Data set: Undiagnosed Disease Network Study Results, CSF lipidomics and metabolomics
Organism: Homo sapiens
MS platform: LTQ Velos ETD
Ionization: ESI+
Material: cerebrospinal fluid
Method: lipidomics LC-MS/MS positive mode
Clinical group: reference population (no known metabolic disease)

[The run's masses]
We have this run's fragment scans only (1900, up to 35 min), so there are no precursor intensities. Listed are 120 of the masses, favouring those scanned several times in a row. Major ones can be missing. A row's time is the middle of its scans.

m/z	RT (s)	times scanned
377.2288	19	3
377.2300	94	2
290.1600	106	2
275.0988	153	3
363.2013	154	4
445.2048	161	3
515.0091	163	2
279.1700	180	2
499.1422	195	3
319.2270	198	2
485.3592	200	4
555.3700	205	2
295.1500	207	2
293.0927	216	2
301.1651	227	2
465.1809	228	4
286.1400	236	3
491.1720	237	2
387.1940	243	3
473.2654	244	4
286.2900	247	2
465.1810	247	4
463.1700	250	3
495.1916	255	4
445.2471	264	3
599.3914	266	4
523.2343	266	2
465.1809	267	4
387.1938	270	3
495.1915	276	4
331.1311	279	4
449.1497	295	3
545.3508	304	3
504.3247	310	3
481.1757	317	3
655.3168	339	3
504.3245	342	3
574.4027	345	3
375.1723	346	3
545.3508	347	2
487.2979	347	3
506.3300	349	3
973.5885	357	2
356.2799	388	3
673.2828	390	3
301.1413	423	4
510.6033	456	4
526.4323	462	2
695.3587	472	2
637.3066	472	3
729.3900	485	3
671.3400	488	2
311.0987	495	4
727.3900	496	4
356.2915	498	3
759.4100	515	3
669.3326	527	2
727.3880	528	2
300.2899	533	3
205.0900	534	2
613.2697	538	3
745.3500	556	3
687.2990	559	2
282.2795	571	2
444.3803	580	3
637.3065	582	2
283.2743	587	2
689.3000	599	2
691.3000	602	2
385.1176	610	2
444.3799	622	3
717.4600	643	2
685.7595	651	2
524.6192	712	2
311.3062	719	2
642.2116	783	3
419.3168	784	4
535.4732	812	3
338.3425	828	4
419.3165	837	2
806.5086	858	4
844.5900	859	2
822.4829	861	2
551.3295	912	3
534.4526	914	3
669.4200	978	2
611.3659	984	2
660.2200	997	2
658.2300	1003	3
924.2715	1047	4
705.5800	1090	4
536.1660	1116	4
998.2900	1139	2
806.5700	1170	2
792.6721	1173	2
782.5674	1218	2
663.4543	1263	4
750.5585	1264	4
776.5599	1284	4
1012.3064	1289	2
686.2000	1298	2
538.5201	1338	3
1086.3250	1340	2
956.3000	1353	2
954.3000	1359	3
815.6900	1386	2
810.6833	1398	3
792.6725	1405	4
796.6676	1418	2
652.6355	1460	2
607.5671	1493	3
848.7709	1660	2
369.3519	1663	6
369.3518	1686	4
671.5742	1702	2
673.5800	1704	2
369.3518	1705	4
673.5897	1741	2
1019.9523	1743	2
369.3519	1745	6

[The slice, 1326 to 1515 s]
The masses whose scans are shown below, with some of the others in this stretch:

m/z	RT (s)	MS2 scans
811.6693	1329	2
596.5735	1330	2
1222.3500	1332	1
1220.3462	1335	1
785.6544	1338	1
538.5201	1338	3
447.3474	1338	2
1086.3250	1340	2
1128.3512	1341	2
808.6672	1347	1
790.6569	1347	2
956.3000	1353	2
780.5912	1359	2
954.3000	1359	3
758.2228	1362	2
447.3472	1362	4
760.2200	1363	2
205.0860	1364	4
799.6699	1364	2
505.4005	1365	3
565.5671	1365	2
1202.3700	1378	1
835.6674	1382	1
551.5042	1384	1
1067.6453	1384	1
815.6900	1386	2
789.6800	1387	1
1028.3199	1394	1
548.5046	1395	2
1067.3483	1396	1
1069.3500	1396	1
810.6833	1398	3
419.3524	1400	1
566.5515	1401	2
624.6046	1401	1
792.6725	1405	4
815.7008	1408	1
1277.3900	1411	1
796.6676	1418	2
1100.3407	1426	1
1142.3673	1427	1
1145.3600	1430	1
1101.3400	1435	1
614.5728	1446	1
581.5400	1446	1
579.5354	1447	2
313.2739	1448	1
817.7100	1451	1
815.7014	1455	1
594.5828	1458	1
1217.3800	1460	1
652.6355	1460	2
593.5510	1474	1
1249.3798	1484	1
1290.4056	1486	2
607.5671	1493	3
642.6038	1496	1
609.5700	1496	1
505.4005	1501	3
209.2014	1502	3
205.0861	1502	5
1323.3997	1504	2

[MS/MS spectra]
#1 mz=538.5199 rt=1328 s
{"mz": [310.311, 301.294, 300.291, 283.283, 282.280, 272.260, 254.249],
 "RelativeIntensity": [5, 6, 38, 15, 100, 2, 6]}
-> Likely formula C34H67NO3 ([M+H]+, ion C34H68NO3+). Confidence 0.98. Likely class: Fatty Acyls.
Possible structures for C34H67NO3 [M+H]+ (probability):
2-(hexadecanoylamino)ethyl hexadecanoate, CCCCCCCCCCCCCCCC(=O)NCCOC(=O)CCCCCCCCCCCCCCC (25%)
N-hexadecanoyl-N-(2-hydroxyethyl)hexadecanamide, CCCCCCCCCCCCCCCC(=O)N(CCO)C(=O)CCCCCCCCCCCCCCC (6%)
none of these (69%)
Peak formulas, by exact mass:
254.249 C16H32NO+
282.280 C18H36NO+
300.291 C18H38NO2+
310.311 C20H40NO+

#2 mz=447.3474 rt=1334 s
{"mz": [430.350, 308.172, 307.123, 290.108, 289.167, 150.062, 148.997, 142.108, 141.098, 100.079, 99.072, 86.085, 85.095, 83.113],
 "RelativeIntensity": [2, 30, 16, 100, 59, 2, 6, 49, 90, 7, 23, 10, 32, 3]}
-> Ion formula probably C28H47O4+. A better scan would help confirm this. Some main peaks are unassigned, so the spectrum may be mixed.

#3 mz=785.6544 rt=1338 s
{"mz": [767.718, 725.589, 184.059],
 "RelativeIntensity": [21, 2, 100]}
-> Ion formula probably C45H90N2O6P+.

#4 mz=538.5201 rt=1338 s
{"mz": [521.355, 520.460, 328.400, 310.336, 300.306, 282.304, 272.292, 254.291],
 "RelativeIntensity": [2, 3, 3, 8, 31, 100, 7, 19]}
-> Ion formula probably C34H68NO3+. A better scan would help confirm this. Some main peaks are unassigned, so the spectrum may be mixed.

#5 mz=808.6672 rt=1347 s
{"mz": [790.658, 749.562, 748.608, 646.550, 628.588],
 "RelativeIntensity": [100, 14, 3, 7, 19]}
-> Tentatively the lipid HexCer 42:3;O2 (C48H89NO8, [M+H]+). A better scan would help confirm this. Confidence 0.62.
Peak formulas, by exact mass:
628.588 C38H78NO5+
790.658 C48H88NO7+

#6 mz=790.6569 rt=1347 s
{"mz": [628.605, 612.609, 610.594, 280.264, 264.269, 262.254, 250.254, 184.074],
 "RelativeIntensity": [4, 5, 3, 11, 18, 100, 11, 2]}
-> Tentatively the lipid HexCer 42:3;O2 (C48H89NO8, [M+H-H2O]+). Confidence 0.57.
Peak formulas, by exact mass:
250.254 C17H32N+
262.254 C18H32N+
264.269 C18H34N+
280.264 C18H34NO+
612.609 C42H78NO+
628.605 C42H78NO2+

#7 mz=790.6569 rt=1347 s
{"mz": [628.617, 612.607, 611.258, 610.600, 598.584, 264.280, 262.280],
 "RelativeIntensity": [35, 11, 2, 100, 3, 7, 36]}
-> The ion is C48H88NO7+. A better scan would help confirm this.

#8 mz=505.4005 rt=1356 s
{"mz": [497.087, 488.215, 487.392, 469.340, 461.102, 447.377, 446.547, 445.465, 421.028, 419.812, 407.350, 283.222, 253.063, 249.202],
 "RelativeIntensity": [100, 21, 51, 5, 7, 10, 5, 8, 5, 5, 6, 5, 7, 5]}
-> Ion formula probably C30H53N2O4+. A better scan would help confirm this.

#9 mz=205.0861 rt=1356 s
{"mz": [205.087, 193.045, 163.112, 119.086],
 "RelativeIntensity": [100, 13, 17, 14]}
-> Ion formula probably C12H13O3+.

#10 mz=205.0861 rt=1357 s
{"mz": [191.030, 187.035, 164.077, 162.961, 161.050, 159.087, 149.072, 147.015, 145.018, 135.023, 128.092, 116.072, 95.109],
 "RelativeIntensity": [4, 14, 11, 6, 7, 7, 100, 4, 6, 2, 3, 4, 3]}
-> The ion is C12H13O3+. A better scan would help confirm this. Some main peaks are unassigned, so the spectrum may be mixed.

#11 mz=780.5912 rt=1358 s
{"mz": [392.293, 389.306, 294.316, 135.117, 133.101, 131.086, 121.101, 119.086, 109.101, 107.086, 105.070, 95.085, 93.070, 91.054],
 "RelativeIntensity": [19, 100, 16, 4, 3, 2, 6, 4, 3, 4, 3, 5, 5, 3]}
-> The ion is C45H83NO7P+. Confidence 1.00. Likely class: Glycerophospholipids.
Peak formulas, by exact mass:
93.070 C7H9+
95.085 C7H11+
107.086 C8H11+
119.086 C9H11+
121.101 C9H13+
294.316 C20H40N+
389.306 C25H41O3+
392.293 C20H43NO4P+

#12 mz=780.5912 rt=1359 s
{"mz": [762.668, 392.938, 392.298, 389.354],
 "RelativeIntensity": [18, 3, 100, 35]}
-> Ion formula probably C45H83NO7P+. A better scan would help confirm this.

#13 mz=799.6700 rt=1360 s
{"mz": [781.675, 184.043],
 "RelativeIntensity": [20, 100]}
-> Probably SM 41:2;O2, C46H91N2O6P, as [M+H]+. A better scan would help confirm this. Confidence 0.86.

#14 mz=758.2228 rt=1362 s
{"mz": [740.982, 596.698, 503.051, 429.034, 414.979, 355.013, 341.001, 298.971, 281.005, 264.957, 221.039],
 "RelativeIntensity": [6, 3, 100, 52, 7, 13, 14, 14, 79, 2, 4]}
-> Likely siloxane background ion. A better scan would help confirm this. Confidence 0.93.

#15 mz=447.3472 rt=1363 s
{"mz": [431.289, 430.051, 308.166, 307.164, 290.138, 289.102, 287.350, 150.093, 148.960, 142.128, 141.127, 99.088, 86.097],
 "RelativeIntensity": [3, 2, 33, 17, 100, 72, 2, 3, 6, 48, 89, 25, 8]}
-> Ion formula probably C28H47O4+. Some main peaks are unassigned, so the spectrum may be mixed.

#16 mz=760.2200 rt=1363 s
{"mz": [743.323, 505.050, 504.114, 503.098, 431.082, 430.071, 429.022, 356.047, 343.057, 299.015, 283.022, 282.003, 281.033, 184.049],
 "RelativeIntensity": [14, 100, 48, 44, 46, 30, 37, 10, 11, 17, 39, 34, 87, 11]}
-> Likely siloxane background ion. A better scan would help confirm this. Confidence 0.93.

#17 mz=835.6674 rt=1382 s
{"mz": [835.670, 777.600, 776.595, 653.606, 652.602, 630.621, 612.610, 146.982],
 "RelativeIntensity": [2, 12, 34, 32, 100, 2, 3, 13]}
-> Likely formula C47H93N2O6P ([M+Na]+, ion C47H93N2NaO6P+). Confidence 0.95.
Peak formulas, by exact mass:
146.982 C2H5NaO4P+
776.595 C44H84NNaO6P+
835.670 C47H93N2NaO6P+ (precursor)

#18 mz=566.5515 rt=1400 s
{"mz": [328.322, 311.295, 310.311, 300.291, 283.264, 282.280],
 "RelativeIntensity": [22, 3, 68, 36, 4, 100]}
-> Likely formula C36H71NO3 ([M+H]+, ion C36H72NO3+). Confidence 0.99. Likely class: Fatty Acyls.
Possible structures for C36H71NO3 [M+H]+ (probability):
N-hexadecanoyl-N-(2-hydroxyethyl)octadecanamide, CCCCCCCCCCCCCCCCCC(=O)N(CCO)C(=O)CCCCCCCCCCCCCCC (6%)
CCCCCCCCCCCCCCCCCC(=O)NCCOC(=O)CCCCCCCCCCCCCCC (in silico) (3%)
CCCCCCCCCCCCCCCCCC(=O)OCCNC(=O)CCCCCCCCCCCCCCC (in silico) (3%)
none of these (88%)
Peak formulas, by exact mass:
282.280 C18H36NO+
283.264 C18H35O2+
300.291 C18H38NO2+
310.311 C20H40NO+
328.322 C20H42NO2+

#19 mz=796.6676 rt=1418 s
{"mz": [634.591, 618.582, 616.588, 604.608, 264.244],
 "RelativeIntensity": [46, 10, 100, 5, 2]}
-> Tentatively the lipid HexCer 41:1;O3 (C47H91NO9, [M+H-H2O]+). Confidence 0.57.
Peak formulas, by exact mass:
616.588 C37H78NO5+
618.582 C40H76NO3+

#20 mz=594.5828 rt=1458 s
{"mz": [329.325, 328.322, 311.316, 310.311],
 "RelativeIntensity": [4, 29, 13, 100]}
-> Likely formula C38H75NO3 ([M+H]+, ion C38H76NO3+). Confidence 0.99. Likely class: Fatty Acyls.
Possible structures for C38H75NO3 [M+H]+ (probability):
2-(octadecanoylamino)ethyl octadecanoate, CCCCCCCCCCCCCCCCCC(=O)NCCOC(=O)CCCCCCCCCCCCCCCCC (18%)
N-(2-hydroxyethyl)-N-octadecanoyloctadecanamide, CCCCCCCCCCCCCCCCCC(=O)N(CCO)C(=O)CCCCCCCCCCCCCCCCC (3%)
none of these (79%)
Peak formulas, by exact mass:
310.311 C20H40NO+
328.322 C20H42NO2+

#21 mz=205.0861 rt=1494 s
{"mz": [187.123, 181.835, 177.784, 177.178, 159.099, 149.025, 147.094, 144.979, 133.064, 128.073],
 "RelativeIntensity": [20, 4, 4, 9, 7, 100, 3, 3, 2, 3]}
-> Ion formula probably C12H13O3+. A better scan would help confirm this. Confidence 0.83.
Peak formulas, by exact mass:
149.025 C8H5O3+

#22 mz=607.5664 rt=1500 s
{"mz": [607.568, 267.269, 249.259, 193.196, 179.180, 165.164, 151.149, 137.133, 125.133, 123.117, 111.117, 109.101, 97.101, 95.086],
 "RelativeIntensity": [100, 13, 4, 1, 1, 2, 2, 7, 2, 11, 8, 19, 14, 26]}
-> The ion is C39H75O4+. Confidence 1.00. Likely class: Glycerolipids.
Peak formulas, by exact mass:
95.086 C7H11+
97.101 C7H13+
109.101 C8H13+
111.117 C8H15+
123.117 C9H15+
125.133 C9H17+
137.133 C10H17+
151.149 C11H19+
165.164 C12H21+
249.259 C18H33+
267.269 C18H35O+
607.568 C39H75O4+ (precursor)

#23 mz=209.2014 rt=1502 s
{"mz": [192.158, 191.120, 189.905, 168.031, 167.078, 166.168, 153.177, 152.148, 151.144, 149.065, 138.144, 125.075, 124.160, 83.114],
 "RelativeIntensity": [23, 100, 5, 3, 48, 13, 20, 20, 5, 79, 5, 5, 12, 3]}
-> The ion is C13H25N2+. A better scan would help confirm this. Some main peaks are unassigned, so the spectrum may be mixed.

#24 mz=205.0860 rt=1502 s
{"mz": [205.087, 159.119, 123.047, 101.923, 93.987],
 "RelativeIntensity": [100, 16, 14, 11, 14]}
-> Ion formula probably C12H13O3+. A better scan would help confirm this.

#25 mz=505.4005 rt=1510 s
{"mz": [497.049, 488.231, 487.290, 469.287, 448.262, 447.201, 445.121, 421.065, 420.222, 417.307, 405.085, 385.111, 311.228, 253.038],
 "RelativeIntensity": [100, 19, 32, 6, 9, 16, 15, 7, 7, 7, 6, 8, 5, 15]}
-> Ion formula probably C30H53N2O4+. A better scan would help confirm this.

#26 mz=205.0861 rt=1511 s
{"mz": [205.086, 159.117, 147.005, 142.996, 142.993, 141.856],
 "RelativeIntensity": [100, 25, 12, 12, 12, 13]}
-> Ion formula probably C12H13O3+. A better scan would help confirm this.

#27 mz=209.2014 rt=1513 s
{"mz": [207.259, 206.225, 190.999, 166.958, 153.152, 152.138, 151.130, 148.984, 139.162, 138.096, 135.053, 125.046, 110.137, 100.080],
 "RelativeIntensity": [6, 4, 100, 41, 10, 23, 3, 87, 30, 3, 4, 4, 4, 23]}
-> The ion is C13H25N2+. A better scan would help confirm this. Some main peaks are unassigned, so the spectrum may be mixed.

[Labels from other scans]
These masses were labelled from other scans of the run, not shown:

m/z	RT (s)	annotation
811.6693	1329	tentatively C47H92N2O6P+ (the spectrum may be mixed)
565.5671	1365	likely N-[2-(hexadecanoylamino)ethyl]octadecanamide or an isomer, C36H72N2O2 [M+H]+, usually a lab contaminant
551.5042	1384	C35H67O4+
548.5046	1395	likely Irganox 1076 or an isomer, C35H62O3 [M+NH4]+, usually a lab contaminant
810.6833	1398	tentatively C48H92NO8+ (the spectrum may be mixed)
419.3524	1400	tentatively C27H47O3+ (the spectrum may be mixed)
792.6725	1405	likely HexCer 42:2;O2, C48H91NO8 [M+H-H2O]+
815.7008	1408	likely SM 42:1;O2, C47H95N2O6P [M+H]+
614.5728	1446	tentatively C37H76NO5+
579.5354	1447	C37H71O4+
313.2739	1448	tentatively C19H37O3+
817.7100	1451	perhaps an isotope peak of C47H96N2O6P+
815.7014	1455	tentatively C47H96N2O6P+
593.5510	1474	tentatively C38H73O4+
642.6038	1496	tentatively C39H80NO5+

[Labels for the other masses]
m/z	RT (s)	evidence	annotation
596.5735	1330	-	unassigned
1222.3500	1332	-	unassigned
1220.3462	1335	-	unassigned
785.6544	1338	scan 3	tentatively C45H90N2O6P+
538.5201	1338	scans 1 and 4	probably C34H67NO3 [M+H]+
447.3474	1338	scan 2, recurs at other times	tentatively C28H47O4+ (the spectrum may be mixed) (perhaps background, or a peak's tail)
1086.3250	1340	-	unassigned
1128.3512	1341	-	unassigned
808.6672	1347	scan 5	tentatively HexCer 42:3;O2, C48H89NO8 [M+H]+
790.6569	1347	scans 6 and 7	tentatively HexCer 42:3;O2, C48H89NO8 [M+H-H2O]+
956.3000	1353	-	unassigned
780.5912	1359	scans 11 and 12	C45H83NO7P+
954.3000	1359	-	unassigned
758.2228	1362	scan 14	probably a siloxane background ion
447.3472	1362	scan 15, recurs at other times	tentatively C28H47O4+ (the spectrum may be mixed) (perhaps background, or a peak's tail)
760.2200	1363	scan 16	probably a siloxane background ion
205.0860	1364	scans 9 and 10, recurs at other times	tentatively C12H13O3+ (perhaps background, or a peak's tail)
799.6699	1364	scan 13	likely SM 41:2;O2, C46H91N2O6P [M+H]+
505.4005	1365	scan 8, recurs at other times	tentatively C30H53N2O4+ (perhaps background, or a peak's tail)
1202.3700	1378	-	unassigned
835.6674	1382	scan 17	probably C47H93N2O6P [M+Na]+
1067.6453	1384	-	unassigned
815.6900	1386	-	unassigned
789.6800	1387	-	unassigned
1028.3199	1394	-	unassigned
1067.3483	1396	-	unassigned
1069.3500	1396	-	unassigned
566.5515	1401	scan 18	probably C36H71NO3 [M+H]+
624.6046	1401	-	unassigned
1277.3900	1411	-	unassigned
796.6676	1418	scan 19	tentatively HexCer 41:1;O3, C47H91NO9 [M+H-H2O]+
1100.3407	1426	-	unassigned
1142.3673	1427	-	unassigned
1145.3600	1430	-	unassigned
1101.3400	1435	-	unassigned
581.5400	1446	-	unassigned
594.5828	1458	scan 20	probably C38H75NO3 [M+H]+
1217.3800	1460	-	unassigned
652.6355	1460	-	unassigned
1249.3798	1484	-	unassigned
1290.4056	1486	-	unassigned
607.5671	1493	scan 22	C39H75O4+
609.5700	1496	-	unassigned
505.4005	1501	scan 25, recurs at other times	tentatively C30H53N2O4+ (perhaps background, or a peak's tail)
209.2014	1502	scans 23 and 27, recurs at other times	probably C13H25N2+ (the spectrum may be mixed) (perhaps background, or a peak's tail)
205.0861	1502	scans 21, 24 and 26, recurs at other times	tentatively C12H13O3+ (perhaps background, or a peak's tail)
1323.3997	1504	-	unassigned